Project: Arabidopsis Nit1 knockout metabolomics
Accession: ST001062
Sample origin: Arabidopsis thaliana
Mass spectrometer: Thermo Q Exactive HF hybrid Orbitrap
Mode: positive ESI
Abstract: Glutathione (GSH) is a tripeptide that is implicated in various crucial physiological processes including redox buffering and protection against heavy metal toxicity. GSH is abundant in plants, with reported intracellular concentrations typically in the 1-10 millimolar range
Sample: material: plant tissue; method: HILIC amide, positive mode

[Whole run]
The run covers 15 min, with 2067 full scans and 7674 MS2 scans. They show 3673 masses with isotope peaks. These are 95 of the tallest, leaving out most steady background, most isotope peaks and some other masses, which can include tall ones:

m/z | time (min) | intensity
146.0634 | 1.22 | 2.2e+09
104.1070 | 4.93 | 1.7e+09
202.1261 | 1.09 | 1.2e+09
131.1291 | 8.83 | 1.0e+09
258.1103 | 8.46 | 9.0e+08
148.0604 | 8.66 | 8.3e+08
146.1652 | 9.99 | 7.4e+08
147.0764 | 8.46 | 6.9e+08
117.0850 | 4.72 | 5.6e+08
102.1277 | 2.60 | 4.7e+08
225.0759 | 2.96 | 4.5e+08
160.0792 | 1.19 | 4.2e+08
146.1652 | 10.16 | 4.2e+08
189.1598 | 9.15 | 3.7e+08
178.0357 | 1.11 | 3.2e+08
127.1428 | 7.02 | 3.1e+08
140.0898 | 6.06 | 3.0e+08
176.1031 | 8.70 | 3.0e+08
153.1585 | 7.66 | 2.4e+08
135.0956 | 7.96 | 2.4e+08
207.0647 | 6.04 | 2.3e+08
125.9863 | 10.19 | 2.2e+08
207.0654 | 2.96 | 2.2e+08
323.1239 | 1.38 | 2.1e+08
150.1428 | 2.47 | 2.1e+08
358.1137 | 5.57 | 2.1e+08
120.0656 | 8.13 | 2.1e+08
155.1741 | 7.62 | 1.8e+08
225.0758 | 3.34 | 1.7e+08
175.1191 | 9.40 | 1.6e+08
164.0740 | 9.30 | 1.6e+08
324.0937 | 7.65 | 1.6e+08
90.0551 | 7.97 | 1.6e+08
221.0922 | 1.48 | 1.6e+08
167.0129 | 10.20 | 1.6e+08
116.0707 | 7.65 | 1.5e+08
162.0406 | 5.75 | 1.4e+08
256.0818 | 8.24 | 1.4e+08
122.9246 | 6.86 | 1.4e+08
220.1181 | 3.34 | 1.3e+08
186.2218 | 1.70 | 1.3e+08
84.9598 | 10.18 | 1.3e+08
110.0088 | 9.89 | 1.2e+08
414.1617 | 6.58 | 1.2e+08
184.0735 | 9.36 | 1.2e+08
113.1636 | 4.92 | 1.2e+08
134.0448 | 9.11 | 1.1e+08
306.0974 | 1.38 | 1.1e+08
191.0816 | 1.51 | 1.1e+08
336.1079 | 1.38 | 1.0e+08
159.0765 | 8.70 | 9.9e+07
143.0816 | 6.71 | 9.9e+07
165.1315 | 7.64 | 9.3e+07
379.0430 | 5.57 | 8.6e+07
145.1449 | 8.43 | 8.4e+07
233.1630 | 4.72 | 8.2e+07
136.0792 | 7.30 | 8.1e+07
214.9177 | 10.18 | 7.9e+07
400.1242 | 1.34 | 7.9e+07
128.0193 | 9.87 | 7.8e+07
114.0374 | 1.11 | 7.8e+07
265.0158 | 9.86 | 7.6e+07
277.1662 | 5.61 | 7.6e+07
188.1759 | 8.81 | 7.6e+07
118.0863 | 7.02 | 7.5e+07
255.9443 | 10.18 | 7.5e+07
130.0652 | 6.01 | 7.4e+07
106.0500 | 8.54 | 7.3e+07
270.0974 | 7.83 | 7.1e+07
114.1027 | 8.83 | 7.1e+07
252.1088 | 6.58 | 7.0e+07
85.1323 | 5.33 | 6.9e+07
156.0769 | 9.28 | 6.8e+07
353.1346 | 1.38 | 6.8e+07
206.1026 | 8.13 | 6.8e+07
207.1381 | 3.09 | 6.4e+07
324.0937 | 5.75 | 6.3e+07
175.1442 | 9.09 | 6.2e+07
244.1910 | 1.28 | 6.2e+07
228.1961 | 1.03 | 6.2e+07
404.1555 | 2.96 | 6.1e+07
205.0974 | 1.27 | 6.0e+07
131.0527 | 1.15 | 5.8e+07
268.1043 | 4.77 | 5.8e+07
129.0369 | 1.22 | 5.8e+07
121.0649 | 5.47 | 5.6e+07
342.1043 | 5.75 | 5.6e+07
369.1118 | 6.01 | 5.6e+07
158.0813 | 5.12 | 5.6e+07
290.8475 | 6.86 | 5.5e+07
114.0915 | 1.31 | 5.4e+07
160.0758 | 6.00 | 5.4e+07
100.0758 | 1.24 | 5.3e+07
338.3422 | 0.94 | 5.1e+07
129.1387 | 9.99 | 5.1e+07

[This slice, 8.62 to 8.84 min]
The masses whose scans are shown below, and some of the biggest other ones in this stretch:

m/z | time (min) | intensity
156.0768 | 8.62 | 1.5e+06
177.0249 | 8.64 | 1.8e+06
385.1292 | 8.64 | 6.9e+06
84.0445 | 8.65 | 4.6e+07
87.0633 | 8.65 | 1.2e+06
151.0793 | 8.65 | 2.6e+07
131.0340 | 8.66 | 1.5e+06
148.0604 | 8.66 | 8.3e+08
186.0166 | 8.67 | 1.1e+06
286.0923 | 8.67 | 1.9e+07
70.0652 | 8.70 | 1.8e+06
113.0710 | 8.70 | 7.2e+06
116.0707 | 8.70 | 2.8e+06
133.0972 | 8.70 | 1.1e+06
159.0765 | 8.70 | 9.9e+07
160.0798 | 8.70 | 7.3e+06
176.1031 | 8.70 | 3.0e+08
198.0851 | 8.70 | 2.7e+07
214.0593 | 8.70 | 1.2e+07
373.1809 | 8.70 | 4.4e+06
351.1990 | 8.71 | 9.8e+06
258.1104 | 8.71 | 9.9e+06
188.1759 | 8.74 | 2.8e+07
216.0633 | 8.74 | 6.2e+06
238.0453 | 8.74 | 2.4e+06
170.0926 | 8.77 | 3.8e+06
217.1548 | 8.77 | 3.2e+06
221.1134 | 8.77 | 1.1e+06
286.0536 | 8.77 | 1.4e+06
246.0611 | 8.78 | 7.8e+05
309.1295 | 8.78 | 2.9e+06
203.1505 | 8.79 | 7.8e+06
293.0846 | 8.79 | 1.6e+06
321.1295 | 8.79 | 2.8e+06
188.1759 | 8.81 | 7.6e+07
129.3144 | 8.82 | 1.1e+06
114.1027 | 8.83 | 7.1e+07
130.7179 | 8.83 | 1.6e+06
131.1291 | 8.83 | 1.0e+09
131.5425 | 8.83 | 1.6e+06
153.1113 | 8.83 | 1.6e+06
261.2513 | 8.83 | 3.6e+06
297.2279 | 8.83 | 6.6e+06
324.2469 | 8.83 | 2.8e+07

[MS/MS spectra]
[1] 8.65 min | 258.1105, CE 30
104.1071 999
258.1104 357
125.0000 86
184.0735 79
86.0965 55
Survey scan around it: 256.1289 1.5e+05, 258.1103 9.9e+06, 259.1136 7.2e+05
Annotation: Putatively Glycero-3-phosphocholine (C8H21NO6P, [M]+): C[N+](C)(C)CCOP(=O)(O)OCC(O)CO. Class: Lipids and lipid-like molecules / Glycerophospholipids.
Assigned peaks: 258.1104: C8H21NO6P+ precursor; 184.0735: C5H15NO4P+ (C3H6O2 lost); 125.0000: C2H6O4P+; 104.1071: C5H14NO+; 86.0965: C5H12N+

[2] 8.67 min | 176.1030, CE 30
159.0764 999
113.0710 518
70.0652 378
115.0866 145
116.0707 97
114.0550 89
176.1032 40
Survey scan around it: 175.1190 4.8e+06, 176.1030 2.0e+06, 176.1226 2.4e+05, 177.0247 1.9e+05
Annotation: Neutral formula C6H13N3O3 ([M+H]+); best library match Citrulline, SMILES NC(=O)NCCCC(N)C(=O)O. Regioisomers cannot be ruled out by MS2. Compound class: Organic acids and derivatives / Carboxylic acids and derivatives.
Assigned peaks: 176.1032: C6H14N3O3+ precursor; 159.0764: C6H11N2O3+ (NH3 lost); 116.0707: C5H10NO2+ (piece *CCCC(N)C(=O)O); 115.0866: C5H11N2O+ (CH3NO2 lost); 114.0550: C5H8NO2+ (CH6N2O lost); 113.0710: C5H9N2O+ (CH5NO2 lost); 70.0652: C4H8N+

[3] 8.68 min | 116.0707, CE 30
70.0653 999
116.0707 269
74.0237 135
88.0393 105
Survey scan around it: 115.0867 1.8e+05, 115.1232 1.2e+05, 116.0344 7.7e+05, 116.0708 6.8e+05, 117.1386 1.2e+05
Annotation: Likely Proline, O=C(O)C1CCCN1 (C5H9NO2, [M+H]+). Estimated probability 0.89. Class: Carboxylic acids and derivatives. The spectrum may be mixed.
Candidates for C5H9NO2 [M+H]+, with the chance of each: Proline, O=C(O)C1CCCN1: 89%; something else: 11%
Assigned peaks: 116.0707: C5H10NO2+ precursor; 88.0393: C3H6NO2+ (C2H4 lost); 74.0237: C2H4NO2+ (C3H6 lost); 70.0653: C4H8N+ pyrrolinium (proline/pyrrolidine immonium)

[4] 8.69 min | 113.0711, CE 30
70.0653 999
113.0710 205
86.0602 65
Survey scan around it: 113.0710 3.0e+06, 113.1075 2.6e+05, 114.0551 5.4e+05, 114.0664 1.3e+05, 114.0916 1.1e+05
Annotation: Appears at about the same time as scan 2, which has this ion among its fragments, so it may be a piece broken off in the ion source. From this scan alone: The ion is C5H9N2O+. Possibly formed in the source. Estimated probability 1.00.
Assigned peaks: 113.0710: C5H9N2O+ precursor; 86.0602: C4H8NO+ (HCN lost); 70.0653: C4H8N+ (HNCO lost)

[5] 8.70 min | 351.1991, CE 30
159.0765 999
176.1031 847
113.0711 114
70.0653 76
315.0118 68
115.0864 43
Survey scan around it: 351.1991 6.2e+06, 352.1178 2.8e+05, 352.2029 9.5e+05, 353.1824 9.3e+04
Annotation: Appears at about the same time as scan 2, and the two masses fit one molecule, C6H13N3O3, as [M+H]+ there and [2M+H]+ here. The ion is then C12H27N6O6+.
Assigned peaks: 176.1031: C6H14N3O3+; 159.0765: C6H11N2O3+; 115.0864: C5H11N2O+; 113.0711: C5H9N2O+; 70.0653: C4H8N+

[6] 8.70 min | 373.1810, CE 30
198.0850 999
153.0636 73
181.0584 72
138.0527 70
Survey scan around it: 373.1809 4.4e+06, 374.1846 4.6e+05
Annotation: Appears at about the same time as scan 2, and the two masses fit one molecule, C6H13N3O3, as [M+H]+ there and [2M+Na]+ here. That would make the ion C12H26N6NaO6+.
Assigned peaks: 198.0850: C6H13N3NaO3+; 181.0584: C6H10N2NaO3+; 153.0636: C5H10N2NaO2+; 138.0527: C5H9NNaO2+

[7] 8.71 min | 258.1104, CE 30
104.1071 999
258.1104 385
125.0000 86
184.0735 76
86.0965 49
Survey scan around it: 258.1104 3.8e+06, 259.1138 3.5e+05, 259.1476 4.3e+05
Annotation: Putatively Glycero-3-phosphocholine (C8H21NO6P, [M]+): C(O)(CO)COP(=O)(O)OCC[N+](C)(C)C. Class: Lipids and lipid-like molecules > Glycerophospholipids.
Assigned peaks: 258.1104: C8H21NO6P+ precursor; 184.0735: C5H15NO4P+ (C3H6O2 lost); 125.0000: C2H6O4P+; 104.1071: C5H14NO+; 86.0965: C5H12N+

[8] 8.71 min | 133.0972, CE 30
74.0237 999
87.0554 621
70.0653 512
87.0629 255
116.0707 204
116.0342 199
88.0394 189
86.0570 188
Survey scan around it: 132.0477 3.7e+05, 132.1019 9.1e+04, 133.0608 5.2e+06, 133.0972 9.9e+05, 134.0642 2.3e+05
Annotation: The ion is C5H13N2O2+. Estimated probability 1.00. Class: Carboxylic acids and derivatives.
Candidates for C5H12N2O2 [M+H]+, with the chance of each: 2,4-diaminopentanoic acid, CC(N)CC(N)C(=O)O: 12%; Ornithine, NCCCC(N)C(=O)O: 4%; something else: 84%
Assigned peaks: 116.0707: C5H10NO2+ (NH3 lost); 88.0394: C3H6NO2+ (C2H7N lost); 87.0554: C3H7N2O+ (C2H6O lost); 74.0237: C2H4NO2+ (C3H9N lost); 70.0653: C4H8N+ (CH5NO2 lost)

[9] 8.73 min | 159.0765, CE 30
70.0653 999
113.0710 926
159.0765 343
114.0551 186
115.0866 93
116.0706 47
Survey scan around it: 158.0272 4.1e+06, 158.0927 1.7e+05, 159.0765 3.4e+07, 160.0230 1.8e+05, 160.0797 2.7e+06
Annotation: Comes out with scan 2, and the two masses fit one molecule, C6H13N3O3, as [M+H]+ there and [M+H-NH3]+ here. That would make the ion C6H11N2O3+.
Assigned peaks: 159.0765: C6H11N2O3+ precursor; 116.0706: C5H10NO2+ (HNCO lost); 115.0866: C5H11N2O+ (CO2 lost); 114.0551: C5H8NO2+ (CH3NO lost); 113.0710: C5H9N2O+ (CH2O2 lost); 70.0653: C4H8N+ (C2H3NO3 lost)

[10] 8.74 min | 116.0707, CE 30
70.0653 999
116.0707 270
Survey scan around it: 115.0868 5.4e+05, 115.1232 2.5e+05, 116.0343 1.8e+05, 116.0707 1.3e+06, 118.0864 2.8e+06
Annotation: The ion is C5H10NO2+. Estimated probability 1.00. Class: Carboxylic acids and derivatives. Possibly formed in the source.
Assigned peaks: 116.0707: C5H10NO2+ precursor; 70.0653: C4H8N+ (CH2O2 lost)

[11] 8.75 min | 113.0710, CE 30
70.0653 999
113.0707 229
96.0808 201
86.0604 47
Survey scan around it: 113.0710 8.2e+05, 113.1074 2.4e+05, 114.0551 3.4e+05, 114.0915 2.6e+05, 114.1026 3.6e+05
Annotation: Comes out with scan 2, which has this ion among its fragments, so it may be a piece formed before the scan. From this scan alone: C5H9N2O+; most likely C5H8N2O as [M+H]+. No structure assigned. Estimated probability 0.96.
Assigned peaks: 113.0707: C5H9N2O+ precursor; 86.0604: C4H8NO+ (HCN lost); 70.0653: C4H8N+ (HNCO lost)

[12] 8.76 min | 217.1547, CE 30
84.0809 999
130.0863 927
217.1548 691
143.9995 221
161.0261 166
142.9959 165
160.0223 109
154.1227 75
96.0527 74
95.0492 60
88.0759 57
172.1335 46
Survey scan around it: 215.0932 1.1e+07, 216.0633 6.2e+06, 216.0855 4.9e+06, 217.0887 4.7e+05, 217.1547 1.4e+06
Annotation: C10H21N2O3+; most likely C10H20N2O3 as [M+H]+. No structure assigned. Estimated probability 0.97. Class: Carboxylic acids and derivatives.
Candidates for C10H20N2O3 [M+H]+, with the chance of each: CC(=O)CCNCCCCC(N)C(=O)O (in silico): 14%; 2-amino-6-[(2-methyl-3-oxopropyl)amino]hexanoic acid, CC(C=O)CNCCCCC(N)C(=O)O: 7%; something else: 79%
Assigned peaks: 217.1548: C10H21N2O3+ precursor; 172.1335: C9H18NO2+ (CH3NO lost); 154.1227: C9H16NO+ (CH5NO2 lost); 130.0863: C6H12NO2+ (C4H9NO lost); 95.0492: C6H7O+; 88.0759: C4H10NO+; 84.0809: C5H10N+

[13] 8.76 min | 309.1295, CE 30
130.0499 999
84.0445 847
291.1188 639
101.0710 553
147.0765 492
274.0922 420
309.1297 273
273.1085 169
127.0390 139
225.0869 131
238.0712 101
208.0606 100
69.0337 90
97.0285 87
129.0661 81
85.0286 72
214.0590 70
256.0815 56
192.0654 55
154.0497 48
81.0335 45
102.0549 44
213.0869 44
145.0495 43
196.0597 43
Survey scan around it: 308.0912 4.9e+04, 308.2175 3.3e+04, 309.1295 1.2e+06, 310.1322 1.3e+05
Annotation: C11H21N2O8+; most likely C11H20N2O8 as [M+H]+. No structure assigned. Estimated probability 1.00. Class: Carboxylic acids and derivatives.
Candidates for C11H20N2O8 [M+H]+, with the chance of each: NC(=O)CCC(N)C(=O)OC(C=O)C(O)C(O)C(O)CO: 20%; something else: 80%
Assigned peaks: 309.1297: C11H21N2O8+ precursor; 291.1188: C11H19N2O7+ (H2O lost); 274.0922: C11H16NO7+ (H2O + NH3 lost); 273.1085: C11H17N2O6+ (2 H2O lost); 256.0815: C11H14NO6+ (2 H2O + NH3 lost); 238.0712: C11H12NO5+; 225.0869: C10H13N2O4+; 213.0869: C9H13N2O4+; 208.0606: C10H10NO4+; 196.0597: C9H10NO4+; 192.0654: C10H10NO3+; 154.0497: C7H8NO3+; 147.0765: C5H11N2O3+; 145.0495: C6H9O4+; 130.0499: C5H8NO3+; 129.0661: C5H9N2O2+; 127.0390: C6H7O3+; 102.0549: C4H8NO2+; 101.0710: C4H9N2O+; 97.0285: C5H5O2+; 85.0286: C4H5O2+; 84.0445: C4H6NO+; 81.0335: C5H5O+; 69.0337: C4H5O+

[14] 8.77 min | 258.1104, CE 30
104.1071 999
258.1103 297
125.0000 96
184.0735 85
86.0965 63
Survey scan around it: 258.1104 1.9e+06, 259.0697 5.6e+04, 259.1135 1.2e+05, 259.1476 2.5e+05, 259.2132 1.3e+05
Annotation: C8H21NO6P, seen as [M]+. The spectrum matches Glycero-3-phosphocholine, C[N+](C)(C)CCOP(=O)(O)OCC(O)CO (MSI level 2). Compound class: Lipids and lipid-like molecules > Glycerophospholipids.
Assigned peaks: 258.1103: C8H21NO6P+ precursor; 184.0735: C5H15NO4P+ (C3H6O2 lost); 125.0000: C2H6O4P+; 104.1071: C5H14NO+; 86.0965: C5H12N+

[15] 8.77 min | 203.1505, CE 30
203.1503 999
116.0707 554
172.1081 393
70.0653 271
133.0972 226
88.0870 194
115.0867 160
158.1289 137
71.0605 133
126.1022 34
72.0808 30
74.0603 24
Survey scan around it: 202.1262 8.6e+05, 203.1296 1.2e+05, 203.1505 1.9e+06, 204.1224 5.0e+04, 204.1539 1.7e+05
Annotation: Neutral formula C8H18N4O2 ([M+H]+); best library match Symmetric dimethylarginine, SMILES CN=C(NC)NCCCC(N)C(=O)O. The isomer N,N-dimethylarginine (CN(C)C(=N)NCCCC(N)C(=O)O) fits about as well. (Carboxylic acids and derivatives).
Assigned peaks: 203.1503: C8H19N4O2+ precursor; 172.1081: C7H14N3O2+ (CH5N lost); 158.1289: C7H16N3O+ (CH3NO lost); 133.0972: C5H13N2O2+ (C3H6N2 lost); 126.1022: C6H12N3+ (C2H7NO2 lost); 116.0707: C5H10NO2+ (C3H9N3 lost); 115.0867: C5H11N2O+ (C3H8N2O lost); 88.0870: C3H10N3+; 72.0808: C4H10N+; 71.0605: C3H7N2+; 70.0653: C4H8N+

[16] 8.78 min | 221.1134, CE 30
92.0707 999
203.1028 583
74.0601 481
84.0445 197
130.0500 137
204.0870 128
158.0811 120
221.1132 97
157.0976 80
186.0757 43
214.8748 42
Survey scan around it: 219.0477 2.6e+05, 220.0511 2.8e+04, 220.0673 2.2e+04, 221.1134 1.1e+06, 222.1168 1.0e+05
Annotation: C8H17N2O5+; most likely C8H16N2O5 as [M+H]+. No structure assigned. Estimated probability 1.00. Class: Carboxylic acids and derivatives.
Candidates for C8H16N2O5 [M+H]+, with the chance of each: CC(NC(=O)CCC(N)C(=O)O)C(O)O (in silico): 14%; NC(CCC(=O)NC(CO)CO)C(=O)O (in silico): 7%; something else: 79%
Assigned peaks: 221.1132: C8H17N2O5+ precursor; 204.0870: C8H14NO5+ (NH3 lost); 203.1028: C8H15N2O4+ (H2O lost); 186.0757: C8H12NO4+ (H2O + NH3 lost); 158.0811: C7H12NO3+ (CH5NO2 lost); 157.0976: C7H13N2O2+ (CH2O2 + H2O lost); 130.0500: C5H8NO3+ (C3H9NO2 lost); 92.0707: C3H10NO2+; 84.0445: C4H6NO+; 74.0601: C3H8NO+

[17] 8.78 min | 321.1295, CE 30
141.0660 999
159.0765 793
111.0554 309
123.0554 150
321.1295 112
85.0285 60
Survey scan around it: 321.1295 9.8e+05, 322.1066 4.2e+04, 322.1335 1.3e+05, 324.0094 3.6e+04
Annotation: C12H21N2O8+; most likely C12H20N2O8 as [M+H]+. No structure assigned. Estimated probability 1.00.
Assigned peaks: 321.1295: C12H21N2O8+ precursor; 159.0765: C6H11N2O3+; 141.0660: C6H9N2O2+; 123.0554: C6H7N2O+; 111.0554: C5H7N2O+; 85.0285: C4H5O2+

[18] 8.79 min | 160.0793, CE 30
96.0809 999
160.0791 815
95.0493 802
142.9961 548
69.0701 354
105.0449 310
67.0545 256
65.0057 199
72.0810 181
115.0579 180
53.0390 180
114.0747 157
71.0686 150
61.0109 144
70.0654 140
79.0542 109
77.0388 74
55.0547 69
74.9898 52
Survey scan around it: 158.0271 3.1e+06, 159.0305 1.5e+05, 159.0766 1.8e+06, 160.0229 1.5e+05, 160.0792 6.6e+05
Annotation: [M+H]+ of C7H13NOS; best candidate, uncertain: 6-methylsulfinylhexanenitrile, C[S+]([O-])CCCCCC#N. Estimated probability 0.51.
Candidates for C7H13NOS [M+H]+, with the chance of each: 6-methylsulfinylhexanenitrile, C[S+]([O-])CCCCCC#N: 51%; 6-(methylthio)hexanenitrile oxide, CSCCCCCC#[N+][O-]: 7%; something else: 42%
Assigned peaks: 160.0791: C7H14NOS+ precursor; 115.0579: C6H11S+ (CH3NO lost); 96.0809: C6H10N+ (CH4OS lost); 95.0493: C6H7O+; 79.0542: C6H7+; 77.0388: C6H5+; 74.9898: C2H3OS+ (C5H11N lost); 72.0810: C4H10N+ (C3H4OS lost); 70.0654: C4H8N+ (C3H6OS lost); 69.0701: C5H9+ (C2H5NOS lost); 67.0545: C5H7+ (C2H7NOS lost); 65.0057: CH5OS+ (C6H9N lost); 61.0109: C2H5S+ (C5H9NO lost); 55.0547: C4H7+; 53.0390: C4H5+

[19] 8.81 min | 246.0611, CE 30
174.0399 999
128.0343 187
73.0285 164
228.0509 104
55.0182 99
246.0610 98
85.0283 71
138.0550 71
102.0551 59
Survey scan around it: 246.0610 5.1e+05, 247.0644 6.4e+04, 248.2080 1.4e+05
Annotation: The ion is C9H12NO7+. Estimated probability 0.99.
Assigned peaks: 246.0610: C9H12NO7+ precursor; 228.0509: C9H10NO6+ (H2O lost); 174.0399: C6H8NO5+ (C3H4O2 lost); 138.0550: C7H8NO2+; 128.0343: C5H6NO3+; 102.0551: C4H8NO2+; 85.0283: C4H5O2+; 73.0285: C3H5O2+; 55.0182: C3H3O+

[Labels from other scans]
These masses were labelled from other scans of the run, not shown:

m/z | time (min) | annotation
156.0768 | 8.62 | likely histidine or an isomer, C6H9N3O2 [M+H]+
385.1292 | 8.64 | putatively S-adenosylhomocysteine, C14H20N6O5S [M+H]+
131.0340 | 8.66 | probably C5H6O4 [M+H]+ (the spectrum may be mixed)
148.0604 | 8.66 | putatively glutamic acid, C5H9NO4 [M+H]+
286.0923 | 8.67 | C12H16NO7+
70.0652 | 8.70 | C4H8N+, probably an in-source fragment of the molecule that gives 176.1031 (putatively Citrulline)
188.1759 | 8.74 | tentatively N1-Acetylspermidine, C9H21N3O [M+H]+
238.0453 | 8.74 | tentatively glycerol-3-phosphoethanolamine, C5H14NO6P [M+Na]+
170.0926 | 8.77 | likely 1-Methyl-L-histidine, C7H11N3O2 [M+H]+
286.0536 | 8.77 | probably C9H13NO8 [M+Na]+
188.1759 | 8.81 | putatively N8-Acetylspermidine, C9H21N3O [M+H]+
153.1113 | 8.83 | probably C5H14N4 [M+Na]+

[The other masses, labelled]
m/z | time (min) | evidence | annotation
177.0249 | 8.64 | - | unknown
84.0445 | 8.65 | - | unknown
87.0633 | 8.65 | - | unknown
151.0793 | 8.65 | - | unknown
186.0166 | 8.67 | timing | probably [M+K]+ of the molecule that gives 148.0604 (putatively glutamic acid)
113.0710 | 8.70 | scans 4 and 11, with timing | C5H9N2O+, probably an in-source fragment of the molecule that gives 176.1031 (putatively Citrulline)
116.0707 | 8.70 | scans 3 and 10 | likely Proline, C5H9NO2 [M+H]+ (the spectrum may be mixed)
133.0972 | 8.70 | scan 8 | C5H13N2O2+
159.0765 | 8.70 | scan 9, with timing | probably [M+H-NH3]+ of the molecule that gives 176.1031 (putatively Citrulline)
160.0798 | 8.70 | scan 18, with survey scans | probably an isotope peak of 159.0765, and not the ion that its scan alone suggests
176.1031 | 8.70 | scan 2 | putatively Citrulline, C6H13N3O3 [M+H]+
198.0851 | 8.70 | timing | probably [M+Na]+ of the molecule that gives 176.1031 (putatively Citrulline)
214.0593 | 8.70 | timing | probably [M+K]+ of the molecule that gives 176.1031 (putatively Citrulline)
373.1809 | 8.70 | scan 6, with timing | probably [2M+Na]+ of the molecule that gives 176.1031 (putatively Citrulline)
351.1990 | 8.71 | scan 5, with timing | probably [2M+H]+ of the molecule that gives 176.1031 (putatively Citrulline)
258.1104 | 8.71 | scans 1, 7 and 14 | putatively Glycero-3-phosphocholine, C8H21NO6P [M]+
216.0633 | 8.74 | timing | probably [M+H]+ of the molecule that gives 238.0453 (tentatively glycerol-3-phosphoethanolamine)
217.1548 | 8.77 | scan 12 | probably C10H20N2O3 [M+H]+
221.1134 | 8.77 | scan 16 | probably C8H16N2O5 [M+H]+
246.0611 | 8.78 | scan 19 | C9H12NO7+
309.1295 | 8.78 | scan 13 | probably C11H20N2O8 [M+H]+
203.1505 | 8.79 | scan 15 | putatively Symmetric dimethylarginine or an isomer, C8H18N4O2 [M+H]+
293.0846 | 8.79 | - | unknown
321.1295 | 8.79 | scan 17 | probably C12H20N2O8 [M+H]+
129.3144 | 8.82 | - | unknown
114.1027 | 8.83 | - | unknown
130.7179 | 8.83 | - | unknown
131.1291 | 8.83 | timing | probably [M+H]+ of the molecule that gives 153.1113 (C5H14N4)
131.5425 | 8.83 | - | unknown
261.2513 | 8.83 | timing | probably [2M+H]+ of the molecule that gives 153.1113 (C5H14N4)
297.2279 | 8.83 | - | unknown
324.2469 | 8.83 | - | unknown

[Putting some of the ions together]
- At 8.66 min, 2 masses probably come from one molecule, putatively glutamic acid (C5H9NO4): 148.0604 [M+H]+ and 186.0166 [M+K]+.
- At 8.70 min, 8 masses probably come from one molecule, putatively Citrulline (C6H13N3O3): 176.1031 [M+H]+, 198.0851 [M+Na]+, 214.0593 [M+K]+, 351.1990 [2M+H]+, 373.1809 [2M+Na]+, 159.0765 [M+H-NH3]+, 70.0652 fragment and 113.0710 fragment.
- At 8.74 min, 2 masses probably come from one molecule, tentatively glycerol-3-phosphoethanolamine (C5H14NO6P): 238.0453 [M+Na]+ and 216.0633 [M+H]+.
- At 8.83 min, 3 masses probably come from one molecule, C5H14N4: 153.1113 [M+Na]+, 131.1291 [M+H]+ and 261.2513 [2M+H]+.